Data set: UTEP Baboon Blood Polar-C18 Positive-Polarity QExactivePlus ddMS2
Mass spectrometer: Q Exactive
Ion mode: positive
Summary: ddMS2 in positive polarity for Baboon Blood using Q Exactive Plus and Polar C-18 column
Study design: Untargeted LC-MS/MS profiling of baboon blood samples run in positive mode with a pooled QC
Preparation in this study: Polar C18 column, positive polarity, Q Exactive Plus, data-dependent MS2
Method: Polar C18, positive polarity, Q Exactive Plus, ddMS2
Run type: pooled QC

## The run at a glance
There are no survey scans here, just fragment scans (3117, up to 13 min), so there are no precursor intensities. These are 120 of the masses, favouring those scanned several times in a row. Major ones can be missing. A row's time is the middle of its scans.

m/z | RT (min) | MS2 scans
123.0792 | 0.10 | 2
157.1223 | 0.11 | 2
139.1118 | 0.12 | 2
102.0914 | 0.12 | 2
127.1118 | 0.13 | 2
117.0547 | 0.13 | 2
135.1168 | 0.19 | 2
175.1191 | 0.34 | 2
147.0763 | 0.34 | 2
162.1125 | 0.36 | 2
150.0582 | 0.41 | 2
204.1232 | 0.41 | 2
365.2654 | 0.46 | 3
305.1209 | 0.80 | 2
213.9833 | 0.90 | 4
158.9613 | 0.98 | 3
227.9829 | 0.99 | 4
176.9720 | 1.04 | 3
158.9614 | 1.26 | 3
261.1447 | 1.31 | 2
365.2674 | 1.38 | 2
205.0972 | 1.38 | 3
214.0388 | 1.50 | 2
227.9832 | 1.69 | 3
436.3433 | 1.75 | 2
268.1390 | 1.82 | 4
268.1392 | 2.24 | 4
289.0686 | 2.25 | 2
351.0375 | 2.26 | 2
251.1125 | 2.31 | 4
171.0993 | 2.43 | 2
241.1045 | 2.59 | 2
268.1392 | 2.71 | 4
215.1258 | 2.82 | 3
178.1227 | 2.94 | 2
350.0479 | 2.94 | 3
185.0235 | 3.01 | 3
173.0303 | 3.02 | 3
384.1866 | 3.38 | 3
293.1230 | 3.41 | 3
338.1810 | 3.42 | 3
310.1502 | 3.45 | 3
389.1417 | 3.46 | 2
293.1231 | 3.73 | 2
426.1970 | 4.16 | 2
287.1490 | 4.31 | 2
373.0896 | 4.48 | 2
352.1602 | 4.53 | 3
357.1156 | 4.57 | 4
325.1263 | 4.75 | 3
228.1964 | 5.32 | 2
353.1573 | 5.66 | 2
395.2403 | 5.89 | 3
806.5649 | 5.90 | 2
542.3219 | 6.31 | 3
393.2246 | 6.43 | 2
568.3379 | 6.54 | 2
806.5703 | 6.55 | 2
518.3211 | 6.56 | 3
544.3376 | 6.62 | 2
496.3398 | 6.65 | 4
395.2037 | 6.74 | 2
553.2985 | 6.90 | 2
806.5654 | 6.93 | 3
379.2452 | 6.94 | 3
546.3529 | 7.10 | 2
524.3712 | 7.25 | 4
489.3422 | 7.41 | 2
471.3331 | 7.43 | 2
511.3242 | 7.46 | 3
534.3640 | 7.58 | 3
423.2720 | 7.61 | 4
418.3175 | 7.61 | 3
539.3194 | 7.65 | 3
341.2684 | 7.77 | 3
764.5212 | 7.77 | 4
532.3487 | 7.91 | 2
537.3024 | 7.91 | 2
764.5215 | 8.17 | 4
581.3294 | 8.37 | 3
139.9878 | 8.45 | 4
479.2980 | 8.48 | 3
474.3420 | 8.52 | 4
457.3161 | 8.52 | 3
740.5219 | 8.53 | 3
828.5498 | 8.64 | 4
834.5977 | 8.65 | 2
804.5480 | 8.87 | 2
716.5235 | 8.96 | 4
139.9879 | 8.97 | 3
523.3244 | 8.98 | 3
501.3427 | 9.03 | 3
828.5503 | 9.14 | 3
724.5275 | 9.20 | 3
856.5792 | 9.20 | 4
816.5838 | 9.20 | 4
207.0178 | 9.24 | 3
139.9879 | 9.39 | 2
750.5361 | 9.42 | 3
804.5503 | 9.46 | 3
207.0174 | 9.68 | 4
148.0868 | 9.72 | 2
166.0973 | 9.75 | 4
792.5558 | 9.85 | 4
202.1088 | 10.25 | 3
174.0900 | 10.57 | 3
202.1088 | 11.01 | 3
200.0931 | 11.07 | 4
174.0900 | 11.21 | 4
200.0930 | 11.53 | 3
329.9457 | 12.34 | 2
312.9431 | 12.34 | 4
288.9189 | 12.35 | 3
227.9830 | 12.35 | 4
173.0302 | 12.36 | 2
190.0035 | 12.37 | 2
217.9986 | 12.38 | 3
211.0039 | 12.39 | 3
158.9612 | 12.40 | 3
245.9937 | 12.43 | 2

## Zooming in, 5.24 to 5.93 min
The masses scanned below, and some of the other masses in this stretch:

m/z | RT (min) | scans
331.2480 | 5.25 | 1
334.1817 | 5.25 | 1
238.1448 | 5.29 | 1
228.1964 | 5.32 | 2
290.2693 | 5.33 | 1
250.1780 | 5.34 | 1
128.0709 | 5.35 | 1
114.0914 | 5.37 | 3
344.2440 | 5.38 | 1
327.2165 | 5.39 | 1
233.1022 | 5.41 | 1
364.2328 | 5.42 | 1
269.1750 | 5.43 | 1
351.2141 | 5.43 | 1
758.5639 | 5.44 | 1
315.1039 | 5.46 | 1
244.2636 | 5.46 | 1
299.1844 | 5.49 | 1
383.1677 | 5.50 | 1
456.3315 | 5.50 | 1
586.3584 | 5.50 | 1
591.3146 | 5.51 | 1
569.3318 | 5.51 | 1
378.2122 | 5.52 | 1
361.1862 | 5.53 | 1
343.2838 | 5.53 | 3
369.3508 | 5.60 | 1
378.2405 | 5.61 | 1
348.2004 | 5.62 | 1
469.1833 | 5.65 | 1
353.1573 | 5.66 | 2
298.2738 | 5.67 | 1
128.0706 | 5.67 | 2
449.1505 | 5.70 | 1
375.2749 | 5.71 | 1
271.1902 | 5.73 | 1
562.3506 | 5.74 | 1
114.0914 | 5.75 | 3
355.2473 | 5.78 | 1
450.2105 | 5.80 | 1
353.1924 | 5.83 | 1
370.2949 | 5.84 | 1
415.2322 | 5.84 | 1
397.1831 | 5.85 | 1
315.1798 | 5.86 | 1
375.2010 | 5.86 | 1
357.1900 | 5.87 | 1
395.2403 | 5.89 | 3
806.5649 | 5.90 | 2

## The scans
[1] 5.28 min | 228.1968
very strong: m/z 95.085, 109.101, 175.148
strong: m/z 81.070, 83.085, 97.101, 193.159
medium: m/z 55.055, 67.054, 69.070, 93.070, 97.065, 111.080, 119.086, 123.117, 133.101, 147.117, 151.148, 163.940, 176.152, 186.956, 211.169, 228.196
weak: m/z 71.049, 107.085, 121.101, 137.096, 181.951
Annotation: Composition C13H26NO2+; not identified further. (p = 1.00).
Peak assignments:
m/z 55.055 C4H7+
m/z 67.054 C5H7+
m/z 69.070 C5H9+
m/z 71.049 C4H7O+
m/z 81.070 C6H9+
m/z 83.085 C6H11+
m/z 93.070 C7H9+
m/z 95.085 C7H11+
m/z 97.065 C6H9O+
m/z 97.101 C7H13+
m/z 107.085 C8H11+
m/z 109.101 C8H13+
m/z 111.080 C7H11O+
m/z 119.086 C9H11+
m/z 121.101 C9H13+
m/z 123.117 C9H15+
m/z 133.101 C10H13+
m/z 147.117 C11H15+
m/z 151.148 C11H19+ loss of C2H7NO2
m/z 175.148 C13H19+ loss of 2 H2O + NH3
m/z 193.159 C13H21O+ loss of H2O + NH3
m/z 211.169 C13H23O2+ loss of NH3
m/z 228.196 C13H26NO2+ (precursor)

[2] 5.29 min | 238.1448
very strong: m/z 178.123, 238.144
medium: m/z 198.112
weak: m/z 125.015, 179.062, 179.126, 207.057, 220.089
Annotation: Ion C13H20NO3+, likely [M+H]+ of C13H19NO3; structure open. (p = 0.82).
Peak assignments:
m/z 178.123 C11H16NO+ loss of C2H4O2
m/z 198.112 C10H16NO3+ loss of C3H4
m/z 238.144 C13H20NO3+ (precursor)

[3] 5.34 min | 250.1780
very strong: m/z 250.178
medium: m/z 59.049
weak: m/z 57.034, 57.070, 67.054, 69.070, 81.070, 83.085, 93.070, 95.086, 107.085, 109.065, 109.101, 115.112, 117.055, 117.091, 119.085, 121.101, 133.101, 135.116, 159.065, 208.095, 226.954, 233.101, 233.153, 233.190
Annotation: Tentatively 13-aminotridec-8-enoic acid, NCCCCC=CCCCCCCC(=O)O or a related isomer (C13H25NO2, [M+Na]+). This ion alone may not settle the call. (p = 0.60).
Peak assignments:
m/z 57.034 C3H5O+
m/z 57.070 C4H9+
m/z 59.049 C3H7O+
m/z 67.054 C5H7+
m/z 69.070 C5H9+
m/z 81.070 C6H9+
m/z 83.085 C6H11+
m/z 93.070 C7H9+
m/z 95.086 C7H11+
m/z 107.085 C8H11+
m/z 109.065 C7H9O+
m/z 109.101 C8H13+
m/z 115.112 C7H15O+
m/z 117.091 C6H13O2+
m/z 119.085 C9H11+
m/z 121.101 C9H13+
m/z 133.101 C10H13+
m/z 135.116 C10H15+
m/z 250.178 C13H25NNaO2+ (precursor)

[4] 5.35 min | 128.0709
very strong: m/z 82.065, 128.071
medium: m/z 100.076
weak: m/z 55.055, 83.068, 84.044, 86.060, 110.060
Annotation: Composition C6H10NO2+; not identified further. (p = 1.00).
Peak assignments:
m/z 55.055 C4H7+ loss of C2H3NO2
m/z 82.065 C5H8N+ loss of CH2O2
m/z 84.044 C4H6NO+ loss of C2H4O
m/z 86.060 C4H8NO+ loss of C2H2O
m/z 100.076 C5H10NO+ loss of CO
m/z 110.060 C6H8NO+ loss of H2O
m/z 128.071 C6H10NO2+ (precursor)

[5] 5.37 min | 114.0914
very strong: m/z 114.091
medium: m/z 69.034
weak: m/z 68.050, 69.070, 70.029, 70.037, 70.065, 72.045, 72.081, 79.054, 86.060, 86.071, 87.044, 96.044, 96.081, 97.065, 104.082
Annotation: Composition C6H12NO+; not identified further. (p = 1.00).
Peak assignments:
m/z 68.050 C4H6N+ loss of C2H6O
m/z 69.034 C4H5O+ loss of C2H7N
m/z 69.070 C5H9+ loss of CH3NO
m/z 70.029 C3H4NO+ loss of C3H8
m/z 70.065 C4H8N+ loss of C2H4O
m/z 72.045 C3H6NO+ loss of C3H6
m/z 72.081 C4H10N+ loss of C2H2O
m/z 79.054 C6H7+ loss of H2O + NH3
m/z 86.060 C4H8NO+ loss of C2H4
m/z 96.081 C6H10N+ loss of H2O
m/z 97.065 C6H9O+ loss of NH3
m/z 114.091 C6H12NO+ (precursor)

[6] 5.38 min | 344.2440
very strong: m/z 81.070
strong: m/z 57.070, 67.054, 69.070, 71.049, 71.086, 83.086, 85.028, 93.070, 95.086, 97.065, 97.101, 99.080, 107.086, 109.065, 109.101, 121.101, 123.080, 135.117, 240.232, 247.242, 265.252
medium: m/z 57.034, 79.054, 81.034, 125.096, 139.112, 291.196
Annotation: Tentative composition C18H34NO5+. (p = 0.52).
Peak assignments:
m/z 57.034 C3H5O+
m/z 57.070 C4H9+
m/z 67.054 C5H7+
m/z 69.070 C5H9+
m/z 71.049 C4H7O+
m/z 71.086 C5H11+
m/z 79.054 C6H7+
m/z 81.034 C5H5O+
m/z 81.070 C6H9+
m/z 83.086 C6H11+
m/z 85.028 C4H5O2+
m/z 93.070 C7H9+
m/z 95.086 C7H11+
m/z 97.065 C6H9O+
m/z 97.101 C7H13+
m/z 99.080 C6H11O+
m/z 107.086 C8H11+
m/z 109.065 C7H9O+
m/z 109.101 C8H13+
m/z 121.101 C9H13+
m/z 123.080 C8H11O+
m/z 125.096 C8H13O+
m/z 135.117 C10H15+
m/z 139.112 C9H15O+
m/z 240.232 C15H30NO+
m/z 291.196 C18H27O3+ loss of 2 H2O + NH3

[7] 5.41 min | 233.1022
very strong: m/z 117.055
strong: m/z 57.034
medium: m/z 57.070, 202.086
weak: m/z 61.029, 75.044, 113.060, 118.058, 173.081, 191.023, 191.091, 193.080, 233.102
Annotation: Composition C10H17O6+; not identified further. (p = 1.00).
Peak assignments:
m/z 57.034 C3H5O+
m/z 57.070 C4H9+
m/z 61.029 C2H5O2+
m/z 75.044 C3H7O2+
m/z 113.060 C6H9O2+
m/z 117.055 C5H9O3+
m/z 173.081 C8H13O4+ loss of C2H4O2
m/z 191.091 C8H15O5+ loss of C2H2O
m/z 233.102 C10H17O6+ (precursor)

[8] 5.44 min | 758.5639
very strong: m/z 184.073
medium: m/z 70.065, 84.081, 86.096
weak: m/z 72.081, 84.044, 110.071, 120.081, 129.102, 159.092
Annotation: Fragments with one fitting formula: 129.102 C6H13N2O+, 120.081 C8H10N+, 110.071 C5H8N3+, 86.096 C5H12N+, 84.081 C5H10N+, 84.044 C4H6NO+, 72.081 C4H10N+, 70.065 C4H8N+. Possible markers: 70.065 (proline immonium). No confident formula. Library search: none.

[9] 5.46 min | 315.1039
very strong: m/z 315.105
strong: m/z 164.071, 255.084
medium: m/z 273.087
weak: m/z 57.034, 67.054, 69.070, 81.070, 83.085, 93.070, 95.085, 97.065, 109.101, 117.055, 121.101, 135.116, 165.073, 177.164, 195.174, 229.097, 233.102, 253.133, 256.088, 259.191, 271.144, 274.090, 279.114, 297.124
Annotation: Tentative composition C12H20NaO8+. A better scan would help confirm this.

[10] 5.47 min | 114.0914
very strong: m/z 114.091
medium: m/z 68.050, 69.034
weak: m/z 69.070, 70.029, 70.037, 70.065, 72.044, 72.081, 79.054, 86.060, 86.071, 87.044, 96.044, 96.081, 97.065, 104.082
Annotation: Composition C6H12NO+; not identified further. (p = 1.00).
Peak assignments:
m/z 68.050 C4H6N+ loss of C2H6O
m/z 69.034 C4H5O+ loss of C2H7N
m/z 69.070 C5H9+ loss of CH3NO
m/z 70.029 C3H4NO+ loss of C3H8
m/z 70.065 C4H8N+ loss of C2H4O
m/z 72.044 C3H6NO+ loss of C3H6
m/z 72.081 C4H10N+ loss of C2H2O
m/z 79.054 C6H7+ loss of H2O + NH3
m/z 86.060 C4H8NO+ loss of C2H4
m/z 96.081 C6H10N+ loss of H2O
m/z 97.065 C6H9O+ loss of NH3
m/z 114.091 C6H12NO+ (precursor)

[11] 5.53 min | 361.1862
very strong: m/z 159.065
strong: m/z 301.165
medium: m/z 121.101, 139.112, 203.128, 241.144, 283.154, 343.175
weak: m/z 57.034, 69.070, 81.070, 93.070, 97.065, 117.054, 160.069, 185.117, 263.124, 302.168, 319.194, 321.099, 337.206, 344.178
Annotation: Tentative composition C17H29O8+.
Peak assignments:
m/z 57.034 C3H5O+
m/z 69.070 C5H9+
m/z 81.070 C6H9+
m/z 93.070 C7H9+
m/z 97.065 C6H9O+
m/z 117.054 C5H9O3+
m/z 121.101 C9H13+
m/z 139.112 C9H15O+
m/z 159.065 C7H11O4+
m/z 185.117 C10H17O3+
m/z 203.128 C10H19O4+
m/z 241.144 C13H21O4+
m/z 283.154 C15H23O5+ loss of C2H6O3
m/z 301.165 C15H25O6+ loss of C2H4O2
m/z 343.175 C17H27O7+ loss of H2O

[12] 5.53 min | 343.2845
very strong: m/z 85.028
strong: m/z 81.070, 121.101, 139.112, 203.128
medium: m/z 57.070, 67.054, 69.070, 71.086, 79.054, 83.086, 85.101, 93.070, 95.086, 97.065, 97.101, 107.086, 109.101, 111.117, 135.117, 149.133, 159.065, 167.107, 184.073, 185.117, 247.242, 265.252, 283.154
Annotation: Ion C20H39O4+, likely [M+H]+ of C20H38O4; structure open. (p = 0.85).
Peak assignments:
m/z 57.070 C4H9+
m/z 67.054 C5H7+
m/z 69.070 C5H9+
m/z 71.086 C5H11+
m/z 79.054 C6H7+
m/z 81.070 C6H9+
m/z 83.086 C6H11+
m/z 85.028 C4H5O2+
m/z 85.101 C6H13+
m/z 93.070 C7H9+
m/z 95.086 C7H11+
m/z 97.065 C6H9O+
m/z 97.101 C7H13+
m/z 107.086 C8H11+
m/z 109.101 C8H13+
m/z 111.117 C8H15+
m/z 121.101 C9H13+
m/z 135.117 C10H15+
m/z 139.112 C9H15O+
m/z 149.133 C11H17+
m/z 159.065 C7H11O4+
m/z 167.107 C10H15O2+
m/z 185.117 C10H17O3+
m/z 203.128 C10H19O4+
m/z 247.242 C18H31+
m/z 265.252 C18H33O+ loss of C2H6O3

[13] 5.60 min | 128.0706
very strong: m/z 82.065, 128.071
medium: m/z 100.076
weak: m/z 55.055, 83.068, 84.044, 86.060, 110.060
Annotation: Composition C6H10NO2+; not identified further. (p = 1.00).
Peak assignments:
m/z 55.055 C4H7+ loss of C2H3NO2
m/z 82.065 C5H8N+ loss of CH2O2
m/z 84.044 C4H6NO+ loss of C2H4O
m/z 86.060 C4H8NO+ loss of C2H2O
m/z 100.076 C5H10NO+ loss of CO
m/z 110.060 C6H8NO+ loss of H2O
m/z 128.071 C6H10NO2+ (precursor)

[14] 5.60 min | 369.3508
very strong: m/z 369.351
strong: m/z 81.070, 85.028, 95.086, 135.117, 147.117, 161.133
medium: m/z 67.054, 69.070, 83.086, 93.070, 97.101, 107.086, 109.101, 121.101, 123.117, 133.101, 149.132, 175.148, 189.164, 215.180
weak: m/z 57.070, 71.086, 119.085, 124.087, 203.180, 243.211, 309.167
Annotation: Tentatively 5-beta-cholestan-3-beta,6-beta-diol, CC(C)CCCC(C)C1CCC2C3CC(O)C4CC(O)CCC4(C)C3CCC12C or a related isomer (C27H48O2, [M+H-2H2O]+). (p = 0.66).
Peak assignments:
m/z 57.070 C4H9+
m/z 67.054 C5H7+
m/z 69.070 C5H9+
m/z 71.086 C5H11+
m/z 81.070 C6H9+
m/z 83.086 C6H11+
m/z 93.070 C7H9+
m/z 95.086 C7H11+
m/z 97.101 C7H13+
m/z 107.086 C8H11+
m/z 109.101 C8H13+
m/z 119.085 C9H11+
m/z 121.101 C9H13+
m/z 123.117 C9H15+
m/z 133.101 C10H13+
m/z 135.117 C10H15+
m/z 147.117 C11H15+
m/z 149.132 C11H17+
m/z 161.133 C12H17+
m/z 175.148 C13H19+
m/z 189.164 C14H21+
m/z 203.180 C15H23+
m/z 215.180 C16H23+
m/z 243.211 C18H27+
m/z 369.351 C27H45+ (precursor)

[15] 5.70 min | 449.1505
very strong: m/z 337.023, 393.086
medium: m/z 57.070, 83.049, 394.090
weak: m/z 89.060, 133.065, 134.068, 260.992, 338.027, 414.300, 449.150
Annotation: Tentatively CC(C)(C)c1ccc(OP2(=O)OCC3(COP(=O)(O)OC3)CO2)c(C(C)(C)C)c1 (C19H30O8P2, [M+H]+). (p = 0.52).
Peak assignments:
m/z 57.070 C4H9+
m/z 83.049 C5H7O+
m/z 89.060 C4H9O2+
m/z 133.065 C9H9O+
m/z 260.992 C5H11O8P2+
m/z 337.023 C11H15O8P2+
m/z 393.086 C15H23O8P2+ loss of C4H8
m/z 449.150 C19H31O8P2+ (precursor)
Structure candidates for C19H30O8P2 [M+H]+, most likely first:
CC(C)(C)c1ccc(OP2(=O)OCC3(COP(=O)(O)OC3)CO2)c(C(C)(C)C)c1 (52%)
none of these (48%)

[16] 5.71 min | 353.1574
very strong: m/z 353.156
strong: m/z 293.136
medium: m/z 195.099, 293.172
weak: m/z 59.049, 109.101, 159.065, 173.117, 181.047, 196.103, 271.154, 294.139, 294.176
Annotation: Ion C16H26NaO7+, likely [M+Na]+ of C16H26O7; structure open. (p = 0.99). Likely class: Glycerolipids.
Peak assignments:
m/z 59.049 C3H7O+
m/z 109.101 C8H13+
m/z 159.065 C7H11O4+
m/z 173.117 C9H17O3+
m/z 181.047 C7H10NaO4+
m/z 195.099 C9H16NaO3+
m/z 271.154 C14H23O5+ loss of C2H3NaO2
m/z 293.136 C14H22NaO5+ loss of C2H4O2
m/z 353.156 C16H26NaO7+ (precursor)

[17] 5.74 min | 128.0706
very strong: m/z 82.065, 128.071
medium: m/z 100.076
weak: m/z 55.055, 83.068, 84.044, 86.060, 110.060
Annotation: Composition C6H10NO2+; not identified further. (p = 1.00).
Peak assignments:
m/z 55.055 C4H7+ loss of C2H3NO2
m/z 82.065 C5H8N+ loss of CH2O2
m/z 84.044 C4H6NO+ loss of C2H4O
m/z 86.060 C4H8NO+ loss of C2H2O
m/z 100.076 C5H10NO+ loss of CO
m/z 110.060 C6H8NO+ loss of H2O
m/z 128.071 C6H10NO2+ (precursor)

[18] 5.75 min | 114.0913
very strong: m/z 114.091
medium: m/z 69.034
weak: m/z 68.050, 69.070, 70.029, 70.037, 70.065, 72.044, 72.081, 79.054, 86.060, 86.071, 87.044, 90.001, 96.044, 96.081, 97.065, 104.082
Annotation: Composition C6H12NO+; not identified further. (p = 1.00).
Peak assignments:
m/z 68.050 C4H6N+ loss of C2H6O
m/z 69.034 C4H5O+ loss of C2H7N
m/z 69.070 C5H9+ loss of CH3NO
m/z 70.029 C3H4NO+ loss of C3H8
m/z 70.065 C4H8N+ loss of C2H4O
m/z 72.044 C3H6NO+ loss of C3H6
m/z 72.081 C4H10N+ loss of C2H2O
m/z 79.054 C6H7+ loss of H2O + NH3
m/z 86.060 C4H8NO+ loss of C2H4
m/z 96.081 C6H10N+ loss of H2O
m/z 97.065 C6H9O+ loss of NH3
m/z 114.091 C6H12NO+ (precursor)

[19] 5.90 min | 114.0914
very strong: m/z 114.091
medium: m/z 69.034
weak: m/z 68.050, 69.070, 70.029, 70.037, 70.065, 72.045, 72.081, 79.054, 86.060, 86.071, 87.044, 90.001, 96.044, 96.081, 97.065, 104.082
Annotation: Composition C6H12NO+; not identified further. (p = 1.00).
Peak assignments:
m/z 68.050 C4H6N+ loss of C2H6O
m/z 69.034 C4H5O+ loss of C2H7N
m/z 69.070 C5H9+ loss of CH3NO
m/z 70.029 C3H4NO+ loss of C3H8
m/z 70.065 C4H8N+ loss of C2H4O
m/z 72.045 C3H6NO+ loss of C3H6
m/z 72.081 C4H10N+ loss of C2H2O
m/z 79.054 C6H7+ loss of H2O + NH3
m/z 86.060 C4H8NO+ loss of C2H4
m/z 96.081 C6H10N+ loss of H2O
m/z 97.065 C6H9O+ loss of NH3
m/z 114.091 C6H12NO+ (precursor)

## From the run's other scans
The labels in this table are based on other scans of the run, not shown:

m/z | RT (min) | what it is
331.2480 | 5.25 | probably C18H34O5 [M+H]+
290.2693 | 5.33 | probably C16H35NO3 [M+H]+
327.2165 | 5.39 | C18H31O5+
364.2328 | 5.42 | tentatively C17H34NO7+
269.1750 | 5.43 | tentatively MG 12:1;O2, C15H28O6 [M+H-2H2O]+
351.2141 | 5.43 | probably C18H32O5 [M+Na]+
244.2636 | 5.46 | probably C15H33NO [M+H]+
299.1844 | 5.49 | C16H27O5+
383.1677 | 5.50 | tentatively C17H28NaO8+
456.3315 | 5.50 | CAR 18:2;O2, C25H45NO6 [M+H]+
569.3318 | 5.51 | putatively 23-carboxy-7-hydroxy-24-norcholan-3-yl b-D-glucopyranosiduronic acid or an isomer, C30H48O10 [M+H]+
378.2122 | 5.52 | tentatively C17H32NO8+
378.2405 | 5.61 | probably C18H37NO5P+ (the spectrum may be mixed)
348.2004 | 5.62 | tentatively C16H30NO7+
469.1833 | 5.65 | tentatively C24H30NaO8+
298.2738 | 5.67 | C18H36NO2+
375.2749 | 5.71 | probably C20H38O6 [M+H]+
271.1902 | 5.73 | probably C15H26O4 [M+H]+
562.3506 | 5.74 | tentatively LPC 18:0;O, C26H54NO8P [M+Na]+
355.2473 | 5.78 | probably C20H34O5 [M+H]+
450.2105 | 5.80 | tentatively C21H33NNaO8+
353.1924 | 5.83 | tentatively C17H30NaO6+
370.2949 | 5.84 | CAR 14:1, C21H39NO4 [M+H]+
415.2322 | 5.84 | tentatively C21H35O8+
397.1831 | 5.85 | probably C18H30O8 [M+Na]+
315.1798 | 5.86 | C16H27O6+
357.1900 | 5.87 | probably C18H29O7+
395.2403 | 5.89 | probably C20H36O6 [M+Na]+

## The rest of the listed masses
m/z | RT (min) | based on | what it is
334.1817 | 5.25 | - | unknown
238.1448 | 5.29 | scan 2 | probably C13H19NO3 [M+H]+
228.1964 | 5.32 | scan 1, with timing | probably [M+H]+ of the molecule that gives 250.1780 (tentatively 13-aminotridec-8-enoic acid or an isomer)
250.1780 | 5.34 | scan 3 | tentatively 13-aminotridec-8-enoic acid or an isomer, C13H25NO2 [M+Na]+
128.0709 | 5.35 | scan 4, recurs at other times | C6H10NO2+ (perhaps background, or a peak's tail)
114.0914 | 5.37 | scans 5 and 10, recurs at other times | C6H12NO+ (perhaps background, or a peak's tail)
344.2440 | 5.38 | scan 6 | tentatively C18H34NO5+
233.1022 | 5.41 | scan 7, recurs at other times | C10H17O6+ (perhaps background, or a peak's tail)
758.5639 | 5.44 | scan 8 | unknown
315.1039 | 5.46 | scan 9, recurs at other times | tentatively C12H20NaO8+ (perhaps background, or a peak's tail)
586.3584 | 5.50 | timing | probably [M+NH4]+ of the molecule that gives 569.3318 (C30H48O10)
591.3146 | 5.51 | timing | probably [M+Na]+ of the molecule that gives 569.3318 (C30H48O10)
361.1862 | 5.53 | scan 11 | tentatively C17H29O8+
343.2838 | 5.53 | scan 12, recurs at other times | probably C20H38O4 [M+H]+ (perhaps background, or a peak's tail)
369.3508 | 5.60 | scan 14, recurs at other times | tentatively 5-beta-cholestan-3-beta,6-beta-diol or an isomer, C27H48O2 [M+H-2H2O]+ (perhaps background, or a peak's tail)
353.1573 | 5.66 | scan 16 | probably C16H26O7 [M+Na]+
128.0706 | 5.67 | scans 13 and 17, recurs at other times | C6H10NO2+ (perhaps background, or a peak's tail)
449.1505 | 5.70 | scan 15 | tentatively CC(C)(C)c1ccc(OP2(=O)OCC3(COP(=O)(O)OC3)CO2)c(C(C)(C)C)c1, C19H30O8P2 [M+H]+, usually a lab contaminant
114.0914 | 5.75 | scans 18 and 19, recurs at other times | C6H12NO+ (perhaps background, or a peak's tail)
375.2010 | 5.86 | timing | probably [M+H]+ of the molecule that gives 397.1831 (C18H30O8)
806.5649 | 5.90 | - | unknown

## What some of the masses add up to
- At 5.34 min, 2 masses probably come from one molecule, tentatively 13-aminotridec-8-enoic acid or an isomer (C13H25NO2): 250.1780 [M+Na]+ and 228.1964 [M+H]+.
- At 5.51 min, 3 masses probably come from one molecule, putatively 23-carboxy-7-hydroxy-24-norcholan-3-yl b-D-glucopyranosiduronic acid or an isomer (C30H48O10): 569.3318 [M+H]+, 591.3146 [M+Na]+ and 586.3584 [M+NH4]+.
- At 5.85 min, 2 masses probably come from one molecule, C18H30O8: 397.1831 [M+Na]+ and 375.2010 [M+H]+.